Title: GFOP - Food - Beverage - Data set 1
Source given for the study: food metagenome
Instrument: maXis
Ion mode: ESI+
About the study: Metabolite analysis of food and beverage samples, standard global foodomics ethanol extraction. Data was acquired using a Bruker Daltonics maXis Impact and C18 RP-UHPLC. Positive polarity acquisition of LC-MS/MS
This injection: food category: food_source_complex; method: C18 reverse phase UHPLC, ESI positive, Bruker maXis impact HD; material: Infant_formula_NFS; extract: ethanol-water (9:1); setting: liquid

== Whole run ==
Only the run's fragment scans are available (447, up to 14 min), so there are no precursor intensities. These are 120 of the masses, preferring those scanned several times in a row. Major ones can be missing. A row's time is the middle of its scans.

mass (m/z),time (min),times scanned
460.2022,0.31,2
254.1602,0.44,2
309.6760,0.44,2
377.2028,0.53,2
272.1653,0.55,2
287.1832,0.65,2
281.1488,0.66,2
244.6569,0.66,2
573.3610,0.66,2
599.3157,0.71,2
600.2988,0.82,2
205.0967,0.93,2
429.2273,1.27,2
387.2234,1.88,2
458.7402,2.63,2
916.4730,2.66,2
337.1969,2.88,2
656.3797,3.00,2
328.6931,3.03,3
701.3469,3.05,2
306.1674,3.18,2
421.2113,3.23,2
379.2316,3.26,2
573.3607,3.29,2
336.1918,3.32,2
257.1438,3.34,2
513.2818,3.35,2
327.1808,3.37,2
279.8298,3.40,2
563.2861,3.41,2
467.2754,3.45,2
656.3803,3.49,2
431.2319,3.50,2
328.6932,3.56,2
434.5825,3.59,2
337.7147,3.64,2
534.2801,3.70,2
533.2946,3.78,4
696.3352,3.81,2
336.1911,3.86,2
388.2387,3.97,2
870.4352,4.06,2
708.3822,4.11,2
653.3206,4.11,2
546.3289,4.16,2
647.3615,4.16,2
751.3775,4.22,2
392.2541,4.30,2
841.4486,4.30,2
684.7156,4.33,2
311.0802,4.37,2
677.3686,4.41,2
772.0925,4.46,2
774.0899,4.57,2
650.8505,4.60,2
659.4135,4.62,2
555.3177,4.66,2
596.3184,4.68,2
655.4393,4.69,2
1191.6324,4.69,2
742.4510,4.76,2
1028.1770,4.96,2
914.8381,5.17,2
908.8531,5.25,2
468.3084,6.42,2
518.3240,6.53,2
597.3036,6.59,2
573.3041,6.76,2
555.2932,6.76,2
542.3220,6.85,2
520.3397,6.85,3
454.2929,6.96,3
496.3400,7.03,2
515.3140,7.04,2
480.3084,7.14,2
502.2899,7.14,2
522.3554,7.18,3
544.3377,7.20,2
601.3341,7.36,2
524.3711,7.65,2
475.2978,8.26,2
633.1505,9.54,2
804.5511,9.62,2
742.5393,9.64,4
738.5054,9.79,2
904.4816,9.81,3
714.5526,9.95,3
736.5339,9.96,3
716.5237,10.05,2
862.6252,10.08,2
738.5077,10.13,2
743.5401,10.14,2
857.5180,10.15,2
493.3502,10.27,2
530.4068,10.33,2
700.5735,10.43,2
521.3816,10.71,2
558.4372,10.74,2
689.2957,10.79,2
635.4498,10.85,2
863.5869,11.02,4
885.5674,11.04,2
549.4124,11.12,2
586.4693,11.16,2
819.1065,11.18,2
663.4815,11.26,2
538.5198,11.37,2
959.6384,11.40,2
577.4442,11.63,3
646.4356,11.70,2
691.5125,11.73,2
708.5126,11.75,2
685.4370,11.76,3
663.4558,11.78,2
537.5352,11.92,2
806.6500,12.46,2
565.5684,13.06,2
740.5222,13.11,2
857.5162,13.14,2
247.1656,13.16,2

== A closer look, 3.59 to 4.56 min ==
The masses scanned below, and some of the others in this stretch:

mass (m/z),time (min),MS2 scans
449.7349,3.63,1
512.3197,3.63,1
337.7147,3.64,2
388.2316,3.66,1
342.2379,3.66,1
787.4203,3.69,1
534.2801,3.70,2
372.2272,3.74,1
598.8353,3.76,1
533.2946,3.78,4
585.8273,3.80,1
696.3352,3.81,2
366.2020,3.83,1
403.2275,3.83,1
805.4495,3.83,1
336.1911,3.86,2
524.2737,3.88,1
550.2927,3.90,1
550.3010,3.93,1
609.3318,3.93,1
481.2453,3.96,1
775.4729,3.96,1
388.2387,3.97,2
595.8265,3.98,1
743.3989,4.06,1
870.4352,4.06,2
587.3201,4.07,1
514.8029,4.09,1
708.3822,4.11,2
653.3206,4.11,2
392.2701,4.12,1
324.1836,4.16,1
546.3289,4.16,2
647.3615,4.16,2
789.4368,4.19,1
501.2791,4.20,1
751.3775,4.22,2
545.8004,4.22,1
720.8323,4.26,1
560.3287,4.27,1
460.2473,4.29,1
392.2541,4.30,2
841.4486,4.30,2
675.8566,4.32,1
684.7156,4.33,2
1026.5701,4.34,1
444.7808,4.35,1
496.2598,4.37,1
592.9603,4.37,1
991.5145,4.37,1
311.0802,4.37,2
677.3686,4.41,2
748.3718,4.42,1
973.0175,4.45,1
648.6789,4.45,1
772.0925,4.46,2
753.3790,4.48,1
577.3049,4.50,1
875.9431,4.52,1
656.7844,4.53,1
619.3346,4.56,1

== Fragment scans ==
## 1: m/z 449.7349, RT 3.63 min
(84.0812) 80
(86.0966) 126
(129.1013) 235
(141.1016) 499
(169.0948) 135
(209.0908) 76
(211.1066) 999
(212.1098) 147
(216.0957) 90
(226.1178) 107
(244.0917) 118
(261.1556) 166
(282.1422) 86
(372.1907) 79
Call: Fragments with one fitting formula: 86.0966 C5H12N+, 84.0812 C5H10N+. No confident formula. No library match.

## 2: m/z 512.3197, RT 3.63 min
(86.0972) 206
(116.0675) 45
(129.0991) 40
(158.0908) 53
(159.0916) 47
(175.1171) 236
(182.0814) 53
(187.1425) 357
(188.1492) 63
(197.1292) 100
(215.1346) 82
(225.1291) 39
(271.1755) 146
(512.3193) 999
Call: C23H42N7O6+; most likely C23H41N7O6 as [M+H]+. No structure assigned. This scan alone may not settle the call.

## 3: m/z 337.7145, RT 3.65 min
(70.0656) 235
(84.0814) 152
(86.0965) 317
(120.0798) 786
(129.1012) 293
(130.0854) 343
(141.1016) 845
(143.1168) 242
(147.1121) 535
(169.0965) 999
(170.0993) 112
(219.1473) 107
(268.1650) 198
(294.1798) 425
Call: Fragments with one fitting formula: 120.0798 C8H10N+, 86.0965 C5H12N+, 84.0814 C5H10N+, 70.0656 C4H8N+. Often a marker: 120.0798 (phenylalanine immonium), 86.0965 (leucine or isoleucine immonium), 84.0814 (lysine or pipecolate immonium); isomers are possible. No confident formula. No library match.

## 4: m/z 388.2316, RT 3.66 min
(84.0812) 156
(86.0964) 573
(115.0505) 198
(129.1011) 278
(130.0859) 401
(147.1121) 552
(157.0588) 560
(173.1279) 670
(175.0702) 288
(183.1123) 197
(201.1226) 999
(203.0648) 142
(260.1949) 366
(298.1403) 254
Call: Fragments with one fitting formula: 147.1121 C6H15N2O2+, 86.0964 C5H12N+, 84.0812 C5H10N+. Often a marker: 86.0964 (leucine or isoleucine immonium), 84.0812 (lysine or pipecolate immonium); isomers are possible. No confident formula. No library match.

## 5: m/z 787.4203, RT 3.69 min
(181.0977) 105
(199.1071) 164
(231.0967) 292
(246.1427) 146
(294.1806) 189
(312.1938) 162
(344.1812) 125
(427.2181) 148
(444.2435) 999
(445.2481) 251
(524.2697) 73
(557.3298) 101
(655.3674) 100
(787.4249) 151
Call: C34H59N8O13+; most likely C34H58N8O13 as [M+H]+. No structure assigned.

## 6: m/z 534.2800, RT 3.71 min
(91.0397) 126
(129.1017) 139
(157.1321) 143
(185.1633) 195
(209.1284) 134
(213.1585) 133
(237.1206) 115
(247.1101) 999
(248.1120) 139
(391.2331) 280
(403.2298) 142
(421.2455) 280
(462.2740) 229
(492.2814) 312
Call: No confident formula. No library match.

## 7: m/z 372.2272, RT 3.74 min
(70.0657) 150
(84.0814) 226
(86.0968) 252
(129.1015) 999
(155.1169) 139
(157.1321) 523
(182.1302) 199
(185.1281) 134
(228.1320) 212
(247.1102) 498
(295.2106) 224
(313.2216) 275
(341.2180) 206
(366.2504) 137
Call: Fragments with one fitting formula: 86.0968 C5H12N+, 84.0814 C5H10N+, 70.0657 C4H8N+. Often a marker: 86.0968 (leucine or isoleucine immonium), 84.0814 (lysine or pipecolate immonium), 70.0657 (proline immonium); isomers are possible. No confident formula. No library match.

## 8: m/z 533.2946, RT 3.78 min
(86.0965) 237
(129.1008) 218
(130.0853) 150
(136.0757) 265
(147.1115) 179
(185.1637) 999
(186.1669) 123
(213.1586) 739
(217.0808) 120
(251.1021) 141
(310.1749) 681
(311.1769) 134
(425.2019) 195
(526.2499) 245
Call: Fragments with one fitting formula: 147.1115 C6H15N2O2+, 136.0757 C8H10NO+, 86.0965 C5H12N+. Often a marker: 136.0757 (tyrosine immonium), 86.0965 (leucine or isoleucine immonium); isomers are possible. No confident formula. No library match.

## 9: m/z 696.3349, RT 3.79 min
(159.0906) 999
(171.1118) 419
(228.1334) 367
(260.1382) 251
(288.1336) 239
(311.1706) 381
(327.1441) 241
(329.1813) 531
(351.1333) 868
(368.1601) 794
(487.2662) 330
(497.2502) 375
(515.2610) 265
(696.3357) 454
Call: [M+H]+ of C34H45N7O9; a weak lead is CC(NC(=O)C(N)C(C)C)C(=O)NCC(=O)NC(C(=O)NC(Cc1c[nH]c2ccccc12)C(=O)NC(Cc1ccc(O)cc1)C(=O)O)C(C)O or something close to it.
Candidates for C34H45N7O9 [M+H]+, with the chance of each:
  CC(NC(=O)C(N)C(C)C)C(=O)NCC(=O)NC(C(=O)NC(Cc1c[nH]c2ccccc12)C(=O)NC(Cc1ccc(O)cc1)C(=O)O)C(C)O: 0.41
  none of these: 0.59

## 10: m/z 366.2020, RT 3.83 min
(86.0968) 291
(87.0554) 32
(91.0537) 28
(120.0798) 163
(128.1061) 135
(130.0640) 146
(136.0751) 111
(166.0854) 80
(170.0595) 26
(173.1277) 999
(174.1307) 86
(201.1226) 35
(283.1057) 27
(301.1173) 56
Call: [M+H]+ of C18H27N3O5; a weak lead is Ser-Leu-Phe, CC(C)CC(NC(=O)C(N)CO)C(=O)NC(Cc1ccccc1)C(=O)O or something close to it.
Candidates for C18H27N3O5 [M+H]+, with the chance of each:
  Ser-Leu-Phe, CC(C)CC(NC(=O)C(N)CO)C(=O)NC(Cc1ccccc1)C(=O)O: 0.26
  Ser-Ile-Phe, CCC(C)C(NC(=O)C(N)CO)C(=O)NC(Cc1ccccc1)C(=O)O: 0.07
  none of these: 0.67

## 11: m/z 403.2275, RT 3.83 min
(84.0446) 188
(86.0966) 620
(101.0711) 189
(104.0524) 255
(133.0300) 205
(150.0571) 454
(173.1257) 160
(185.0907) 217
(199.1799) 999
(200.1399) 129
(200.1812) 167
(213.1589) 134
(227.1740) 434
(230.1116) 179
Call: Fragments with one fitting formula: 101.0711 C4H9N2O+, 86.0966 C5H12N+, 84.0446 C4H6NO+. Often a marker: 86.0966 (leucine or isoleucine immonium), 84.0446 (glutamate or glutamine fragment); isomers are possible. No confident formula. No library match.

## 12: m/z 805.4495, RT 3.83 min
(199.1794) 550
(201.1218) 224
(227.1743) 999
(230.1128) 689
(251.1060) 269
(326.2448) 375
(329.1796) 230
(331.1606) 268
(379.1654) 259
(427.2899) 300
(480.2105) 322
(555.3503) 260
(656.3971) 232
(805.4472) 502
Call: No confident formula. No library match.

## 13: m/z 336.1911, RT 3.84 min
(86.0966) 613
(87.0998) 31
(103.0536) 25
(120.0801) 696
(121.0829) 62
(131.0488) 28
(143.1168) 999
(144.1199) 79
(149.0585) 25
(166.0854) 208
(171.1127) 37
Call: C17H26N3O4+; most likely C17H25N3O4 as [M+H]+. No structure assigned.
Candidates for C17H25N3O4 [M+H]+, with the chance of each:
  Gly-Ile-Phe, CCC(C)C(NC(=O)CN)C(=O)NC(Cc1ccccc1)C(=O)O: 0.22
  Gly-Leu-Phe, CC(C)CC(NC(=O)CN)C(=O)NC(Cc1ccccc1)C(=O)O: 0.19
  none of these: 0.59

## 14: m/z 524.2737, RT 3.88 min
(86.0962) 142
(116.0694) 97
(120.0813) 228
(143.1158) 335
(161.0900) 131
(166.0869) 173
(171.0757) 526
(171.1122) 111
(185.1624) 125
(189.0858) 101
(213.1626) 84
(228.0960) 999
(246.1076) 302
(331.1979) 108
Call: C27H39N3NaO6+; most likely C27H39N3O6 as [M+Na]+. No structure assigned. This ion alone may not settle the call.

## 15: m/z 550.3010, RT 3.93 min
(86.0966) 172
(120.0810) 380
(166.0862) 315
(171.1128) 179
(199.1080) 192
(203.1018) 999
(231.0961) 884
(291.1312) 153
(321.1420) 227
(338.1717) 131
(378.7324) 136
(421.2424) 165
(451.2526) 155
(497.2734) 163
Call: Fragments with one fitting formula: 120.0810 C8H10N+, 86.0966 C5H12N+. Often a marker: 120.0810 (phenylalanine immonium), 86.0966 (leucine or isoleucine immonium); isomers are possible. No confident formula. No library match.

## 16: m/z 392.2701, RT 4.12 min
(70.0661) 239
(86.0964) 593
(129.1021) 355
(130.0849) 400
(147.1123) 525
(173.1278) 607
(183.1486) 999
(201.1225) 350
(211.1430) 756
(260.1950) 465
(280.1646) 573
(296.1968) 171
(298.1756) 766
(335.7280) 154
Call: Fragments with one fitting formula: 86.0964 C5H12N+. Often a marker: 86.0964 (leucine or isoleucine immonium); isomers are possible. No confident formula. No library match.

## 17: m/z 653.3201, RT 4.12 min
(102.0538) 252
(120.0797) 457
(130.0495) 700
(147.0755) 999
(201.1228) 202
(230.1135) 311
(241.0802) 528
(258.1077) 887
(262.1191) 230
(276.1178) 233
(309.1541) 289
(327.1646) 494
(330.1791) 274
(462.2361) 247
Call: Fragments with one fitting formula: 147.0755 C5H11N2O3+, 130.0495 C5H8NO3+, 120.0797 C8H10N+, 102.0538 C4H8NO2+. Often a marker: 120.0797 (phenylalanine immonium); isomers are possible. No confident formula. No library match.

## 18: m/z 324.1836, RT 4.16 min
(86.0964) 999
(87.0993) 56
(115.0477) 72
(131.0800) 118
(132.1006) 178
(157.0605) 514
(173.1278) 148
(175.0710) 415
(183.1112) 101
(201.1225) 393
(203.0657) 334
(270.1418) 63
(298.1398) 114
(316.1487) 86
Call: Fragments with one fitting formula: 86.0964 C5H12N+. Often a marker: 86.0964 (leucine or isoleucine immonium); isomers are possible. No confident formula. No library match.

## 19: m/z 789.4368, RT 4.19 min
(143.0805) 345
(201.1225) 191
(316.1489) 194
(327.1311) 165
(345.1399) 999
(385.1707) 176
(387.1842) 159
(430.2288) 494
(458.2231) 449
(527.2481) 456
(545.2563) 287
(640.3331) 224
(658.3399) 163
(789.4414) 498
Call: Fragments with one fitting formula: 143.0805 C6H11N2O2+. No confident formula. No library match.

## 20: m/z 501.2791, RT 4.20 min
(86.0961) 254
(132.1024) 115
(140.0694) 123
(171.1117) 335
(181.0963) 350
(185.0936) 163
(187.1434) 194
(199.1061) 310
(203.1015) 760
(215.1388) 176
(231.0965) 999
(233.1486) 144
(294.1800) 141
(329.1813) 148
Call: Fragments with one fitting formula: 132.1024 C6H14NO2+, 86.0961 C5H12N+. Often a marker: 86.0961 (leucine or isoleucine immonium); isomers are possible. No confident formula. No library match.

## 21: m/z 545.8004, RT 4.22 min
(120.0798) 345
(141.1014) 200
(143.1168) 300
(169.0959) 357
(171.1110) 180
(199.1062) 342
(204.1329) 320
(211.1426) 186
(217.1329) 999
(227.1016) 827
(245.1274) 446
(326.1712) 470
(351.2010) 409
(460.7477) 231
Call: Fragments with one fitting formula: 120.0798 C8H10N+. Often a marker: 120.0798 (phenylalanine immonium); isomers are possible. No confident formula. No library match.

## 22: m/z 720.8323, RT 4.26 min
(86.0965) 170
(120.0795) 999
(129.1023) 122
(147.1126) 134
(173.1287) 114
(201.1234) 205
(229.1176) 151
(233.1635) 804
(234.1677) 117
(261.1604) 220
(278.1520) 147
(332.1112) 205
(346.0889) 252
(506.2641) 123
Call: Fragments with one fitting formula: 129.1023 C6H13N2O+, 86.0965 C5H12N+. Often a marker: 86.0965 (leucine or isoleucine immonium); isomers are possible. No confident formula. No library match.

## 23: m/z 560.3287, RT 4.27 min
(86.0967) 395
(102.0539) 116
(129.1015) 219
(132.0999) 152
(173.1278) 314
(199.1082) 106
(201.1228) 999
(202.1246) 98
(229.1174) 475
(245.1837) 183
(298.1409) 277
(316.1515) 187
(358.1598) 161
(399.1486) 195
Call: C25H46N5O9+; most likely C25H45N5O9 as [M+H]+. No structure assigned.

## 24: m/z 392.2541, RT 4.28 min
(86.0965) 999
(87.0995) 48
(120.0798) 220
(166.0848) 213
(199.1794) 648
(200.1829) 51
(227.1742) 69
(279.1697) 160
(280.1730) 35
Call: C21H34N3O4+; most likely C21H33N3O4 as [M+H]+. No structure assigned.
Candidates for C21H33N3O4 [M+H]+, with the chance of each:
  Leu-Leu-Phe, CC(C)CC(N)C(=O)NC(CC(C)C)C(=O)NC(Cc1ccccc1)C(=O)O: 0.14
  Ile-Leu-Phe, CCC(C)C(N)C(=O)NC(CC(C)C)C(=O)NC(Cc1ccccc1)C(=O)O: 0.05
  Ile-Ile-Phe, CCC(C)C(N)C(=O)NC(C(=O)NC(Cc1ccccc1)C(=O)O)C(C)CC: 0.04
  Leu-Ile-Phe, CCC(C)C(NC(=O)C(N)CC(C)C)C(=O)NC(Cc1ccccc1)C(=O)O: 0.03
  none of these: 0.74

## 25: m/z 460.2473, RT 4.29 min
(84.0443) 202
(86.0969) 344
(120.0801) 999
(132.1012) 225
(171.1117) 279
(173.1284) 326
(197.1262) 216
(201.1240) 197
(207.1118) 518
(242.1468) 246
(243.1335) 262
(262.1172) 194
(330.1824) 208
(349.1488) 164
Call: Fragments with one fitting formula: 120.0801 C8H10N+, 86.0969 C5H12N+, 84.0443 C4H6NO+. Often a marker: 120.0801 (phenylalanine immonium), 86.0969 (leucine or isoleucine immonium), 84.0443 (glutamate or glutamine fragment); isomers are possible. No confident formula. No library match.

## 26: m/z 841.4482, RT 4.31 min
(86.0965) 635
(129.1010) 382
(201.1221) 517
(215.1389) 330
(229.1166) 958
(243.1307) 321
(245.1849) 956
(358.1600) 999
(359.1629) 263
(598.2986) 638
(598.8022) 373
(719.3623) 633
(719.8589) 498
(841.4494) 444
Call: Fragments with one fitting formula: 86.0965 C5H12N+. Often a marker: 86.0965 (leucine or isoleucine immonium); isomers are possible. No confident formula. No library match.

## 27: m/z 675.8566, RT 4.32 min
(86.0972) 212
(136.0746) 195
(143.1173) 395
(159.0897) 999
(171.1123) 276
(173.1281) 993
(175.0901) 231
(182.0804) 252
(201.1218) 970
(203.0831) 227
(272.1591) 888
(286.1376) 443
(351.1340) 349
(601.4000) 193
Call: Fragments with one fitting formula: 86.0972 C5H12N+. Often a marker: 86.0972 (leucine or isoleucine immonium); isomers are possible. No confident formula. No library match.

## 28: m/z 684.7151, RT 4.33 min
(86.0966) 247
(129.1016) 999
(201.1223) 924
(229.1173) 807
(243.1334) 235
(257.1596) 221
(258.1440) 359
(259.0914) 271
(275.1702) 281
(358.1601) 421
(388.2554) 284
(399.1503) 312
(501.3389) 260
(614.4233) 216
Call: Fragments with one fitting formula: 86.0966 C5H12N+. Often a marker: 86.0966 (leucine or isoleucine immonium); isomers are possible. No confident formula. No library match.

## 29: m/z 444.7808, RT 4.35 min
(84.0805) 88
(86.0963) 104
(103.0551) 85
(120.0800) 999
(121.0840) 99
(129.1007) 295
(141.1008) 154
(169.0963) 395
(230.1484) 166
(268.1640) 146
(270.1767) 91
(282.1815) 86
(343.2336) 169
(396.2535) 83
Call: Fragments with one fitting formula: 120.0800 C8H10N+, 86.0963 C5H12N+, 84.0805 C5H10N+. Often a marker: 120.0800 (phenylalanine immonium); isomers are possible. No confident formula. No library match.

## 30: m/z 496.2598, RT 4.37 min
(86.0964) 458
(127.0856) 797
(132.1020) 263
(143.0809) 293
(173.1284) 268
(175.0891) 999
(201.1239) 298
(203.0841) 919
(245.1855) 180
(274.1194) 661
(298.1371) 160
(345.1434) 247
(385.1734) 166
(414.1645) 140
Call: Fragments with one fitting formula: 132.1020 C6H14NO2+, 86.0964 C5H12N+. Often a marker: 86.0964 (leucine or isoleucine immonium); isomers are possible. No confident formula. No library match.

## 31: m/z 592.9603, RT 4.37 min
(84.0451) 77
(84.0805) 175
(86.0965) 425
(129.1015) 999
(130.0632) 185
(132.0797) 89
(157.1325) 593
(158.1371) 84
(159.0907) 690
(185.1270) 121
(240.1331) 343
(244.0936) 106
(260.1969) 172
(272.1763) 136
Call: Fragments with one fitting formula: 159.0907 C10H11N2+, 132.0797 C9H10N+, 86.0965 C5H12N+, 84.0805 C5H10N+, 84.0451 C4H6NO+. Often a marker: 159.0907 (tryptophan immonium), 86.0965 (leucine or isoleucine immonium), 84.0805 (lysine or pipecolate immonium); isomers are possible. No confident formula. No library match.

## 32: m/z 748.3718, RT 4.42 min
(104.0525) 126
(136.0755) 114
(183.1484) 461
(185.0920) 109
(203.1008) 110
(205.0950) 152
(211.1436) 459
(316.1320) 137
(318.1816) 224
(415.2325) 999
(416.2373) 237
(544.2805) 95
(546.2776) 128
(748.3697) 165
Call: [M+H]+ of C35H53N7O9S; a weak lead is CSCCC(NC(=O)C(NC(=O)C(N)C(C)O)C(C)O)C(=O)N1CCCC1C(=O)NC(CC(C)C)C(=O)NC(Cc1c[nH]c2ccccc12)C(=O)O or something close to it. Class: Carboxylic acids and derivatives.

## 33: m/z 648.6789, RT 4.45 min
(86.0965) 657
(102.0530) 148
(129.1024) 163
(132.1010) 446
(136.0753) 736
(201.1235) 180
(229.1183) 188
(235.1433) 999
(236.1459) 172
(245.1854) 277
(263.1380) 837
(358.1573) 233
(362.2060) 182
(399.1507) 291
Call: Fragments with one fitting formula: 129.1024 C6H13N2O+, 86.0965 C5H12N+. Often a marker: 86.0965 (leucine or isoleucine immonium); isomers are possible. No confident formula. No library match.

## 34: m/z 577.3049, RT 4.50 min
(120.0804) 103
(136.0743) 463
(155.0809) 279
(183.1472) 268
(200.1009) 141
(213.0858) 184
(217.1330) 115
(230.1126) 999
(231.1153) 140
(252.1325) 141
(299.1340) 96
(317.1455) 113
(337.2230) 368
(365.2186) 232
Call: Fragments with one fitting formula: 120.0804 C8H10N+. No confident formula. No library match.

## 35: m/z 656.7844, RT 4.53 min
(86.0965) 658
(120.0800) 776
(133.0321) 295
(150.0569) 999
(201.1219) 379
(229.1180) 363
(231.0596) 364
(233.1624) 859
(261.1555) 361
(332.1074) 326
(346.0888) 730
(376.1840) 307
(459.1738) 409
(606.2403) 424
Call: Fragments with one fitting formula: 120.0800 C8H10N+, 86.0965 C5H12N+. Often a marker: 120.0800 (phenylalanine immonium), 86.0965 (leucine or isoleucine immonium); isomers are possible. No confident formula. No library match.

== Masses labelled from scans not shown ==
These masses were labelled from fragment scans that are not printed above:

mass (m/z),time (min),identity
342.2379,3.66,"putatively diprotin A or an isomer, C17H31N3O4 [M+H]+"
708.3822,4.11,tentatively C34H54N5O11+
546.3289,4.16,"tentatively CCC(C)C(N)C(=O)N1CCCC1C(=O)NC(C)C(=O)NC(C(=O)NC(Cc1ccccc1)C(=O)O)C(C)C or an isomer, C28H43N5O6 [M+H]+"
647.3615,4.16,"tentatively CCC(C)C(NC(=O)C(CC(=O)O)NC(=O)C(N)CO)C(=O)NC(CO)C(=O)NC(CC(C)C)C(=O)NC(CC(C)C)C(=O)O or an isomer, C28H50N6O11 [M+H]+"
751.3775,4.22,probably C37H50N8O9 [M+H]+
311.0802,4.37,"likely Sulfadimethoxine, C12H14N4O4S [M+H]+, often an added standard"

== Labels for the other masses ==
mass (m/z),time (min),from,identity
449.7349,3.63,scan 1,unknown
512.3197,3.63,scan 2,probably C23H41N7O6 [M+H]+
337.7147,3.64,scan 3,unknown
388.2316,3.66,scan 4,unknown
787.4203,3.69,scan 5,probably C34H58N8O13 [M+H]+
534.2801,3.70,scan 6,unknown
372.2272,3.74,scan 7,unknown
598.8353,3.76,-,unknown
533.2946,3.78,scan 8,unknown
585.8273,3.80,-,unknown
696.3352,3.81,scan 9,"tentatively CC(NC(=O)C(N)C(C)C)C(=O)NCC(=O)NC(C(=O)NC(Cc1c[nH]c2ccccc12)C(=O)NC(Cc1ccc(O)cc1)C(=O)O)C(C)O or an isomer, C34H45N7O9 [M+H]+"
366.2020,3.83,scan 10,"tentatively Ser-Leu-Phe or an isomer, C18H27N3O5 [M+H]+"
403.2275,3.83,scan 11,unknown
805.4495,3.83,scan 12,unknown
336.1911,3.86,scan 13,probably C17H25N3O4 [M+H]+
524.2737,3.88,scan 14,probably C27H39N3O6 [M+Na]+
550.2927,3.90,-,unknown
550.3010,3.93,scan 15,unknown
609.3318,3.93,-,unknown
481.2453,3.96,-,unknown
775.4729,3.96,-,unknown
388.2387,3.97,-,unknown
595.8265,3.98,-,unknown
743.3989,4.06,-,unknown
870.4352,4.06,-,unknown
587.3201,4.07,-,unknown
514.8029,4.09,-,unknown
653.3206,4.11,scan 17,unknown
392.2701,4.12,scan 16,unknown
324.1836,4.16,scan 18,unknown
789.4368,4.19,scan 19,unknown
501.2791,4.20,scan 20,unknown
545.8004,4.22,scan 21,unknown
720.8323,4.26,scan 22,unknown
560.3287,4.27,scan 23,probably C25H45N5O9 [M+H]+
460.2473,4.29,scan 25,unknown
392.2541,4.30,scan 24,probably C21H33N3O4 [M+H]+
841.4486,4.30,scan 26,unknown
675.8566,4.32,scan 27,unknown
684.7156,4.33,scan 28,unknown
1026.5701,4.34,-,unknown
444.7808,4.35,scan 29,unknown
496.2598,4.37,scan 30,unknown
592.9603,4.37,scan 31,unknown
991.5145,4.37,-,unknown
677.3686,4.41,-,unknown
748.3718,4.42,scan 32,"tentatively CSCCC(NC(=O)C(NC(=O)C(N)C(C)O)C(C)O)C(=O)N1CCCC1C(=O)NC(CC(C)C)C(=O)NC(Cc1c[nH]c2ccccc12)C(=O)O or an isomer, C35H53N7O9S [M+H]+"
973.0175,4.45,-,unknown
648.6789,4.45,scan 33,unknown
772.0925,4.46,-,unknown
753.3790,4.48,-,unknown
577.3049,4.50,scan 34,unknown
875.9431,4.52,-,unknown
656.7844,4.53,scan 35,unknown
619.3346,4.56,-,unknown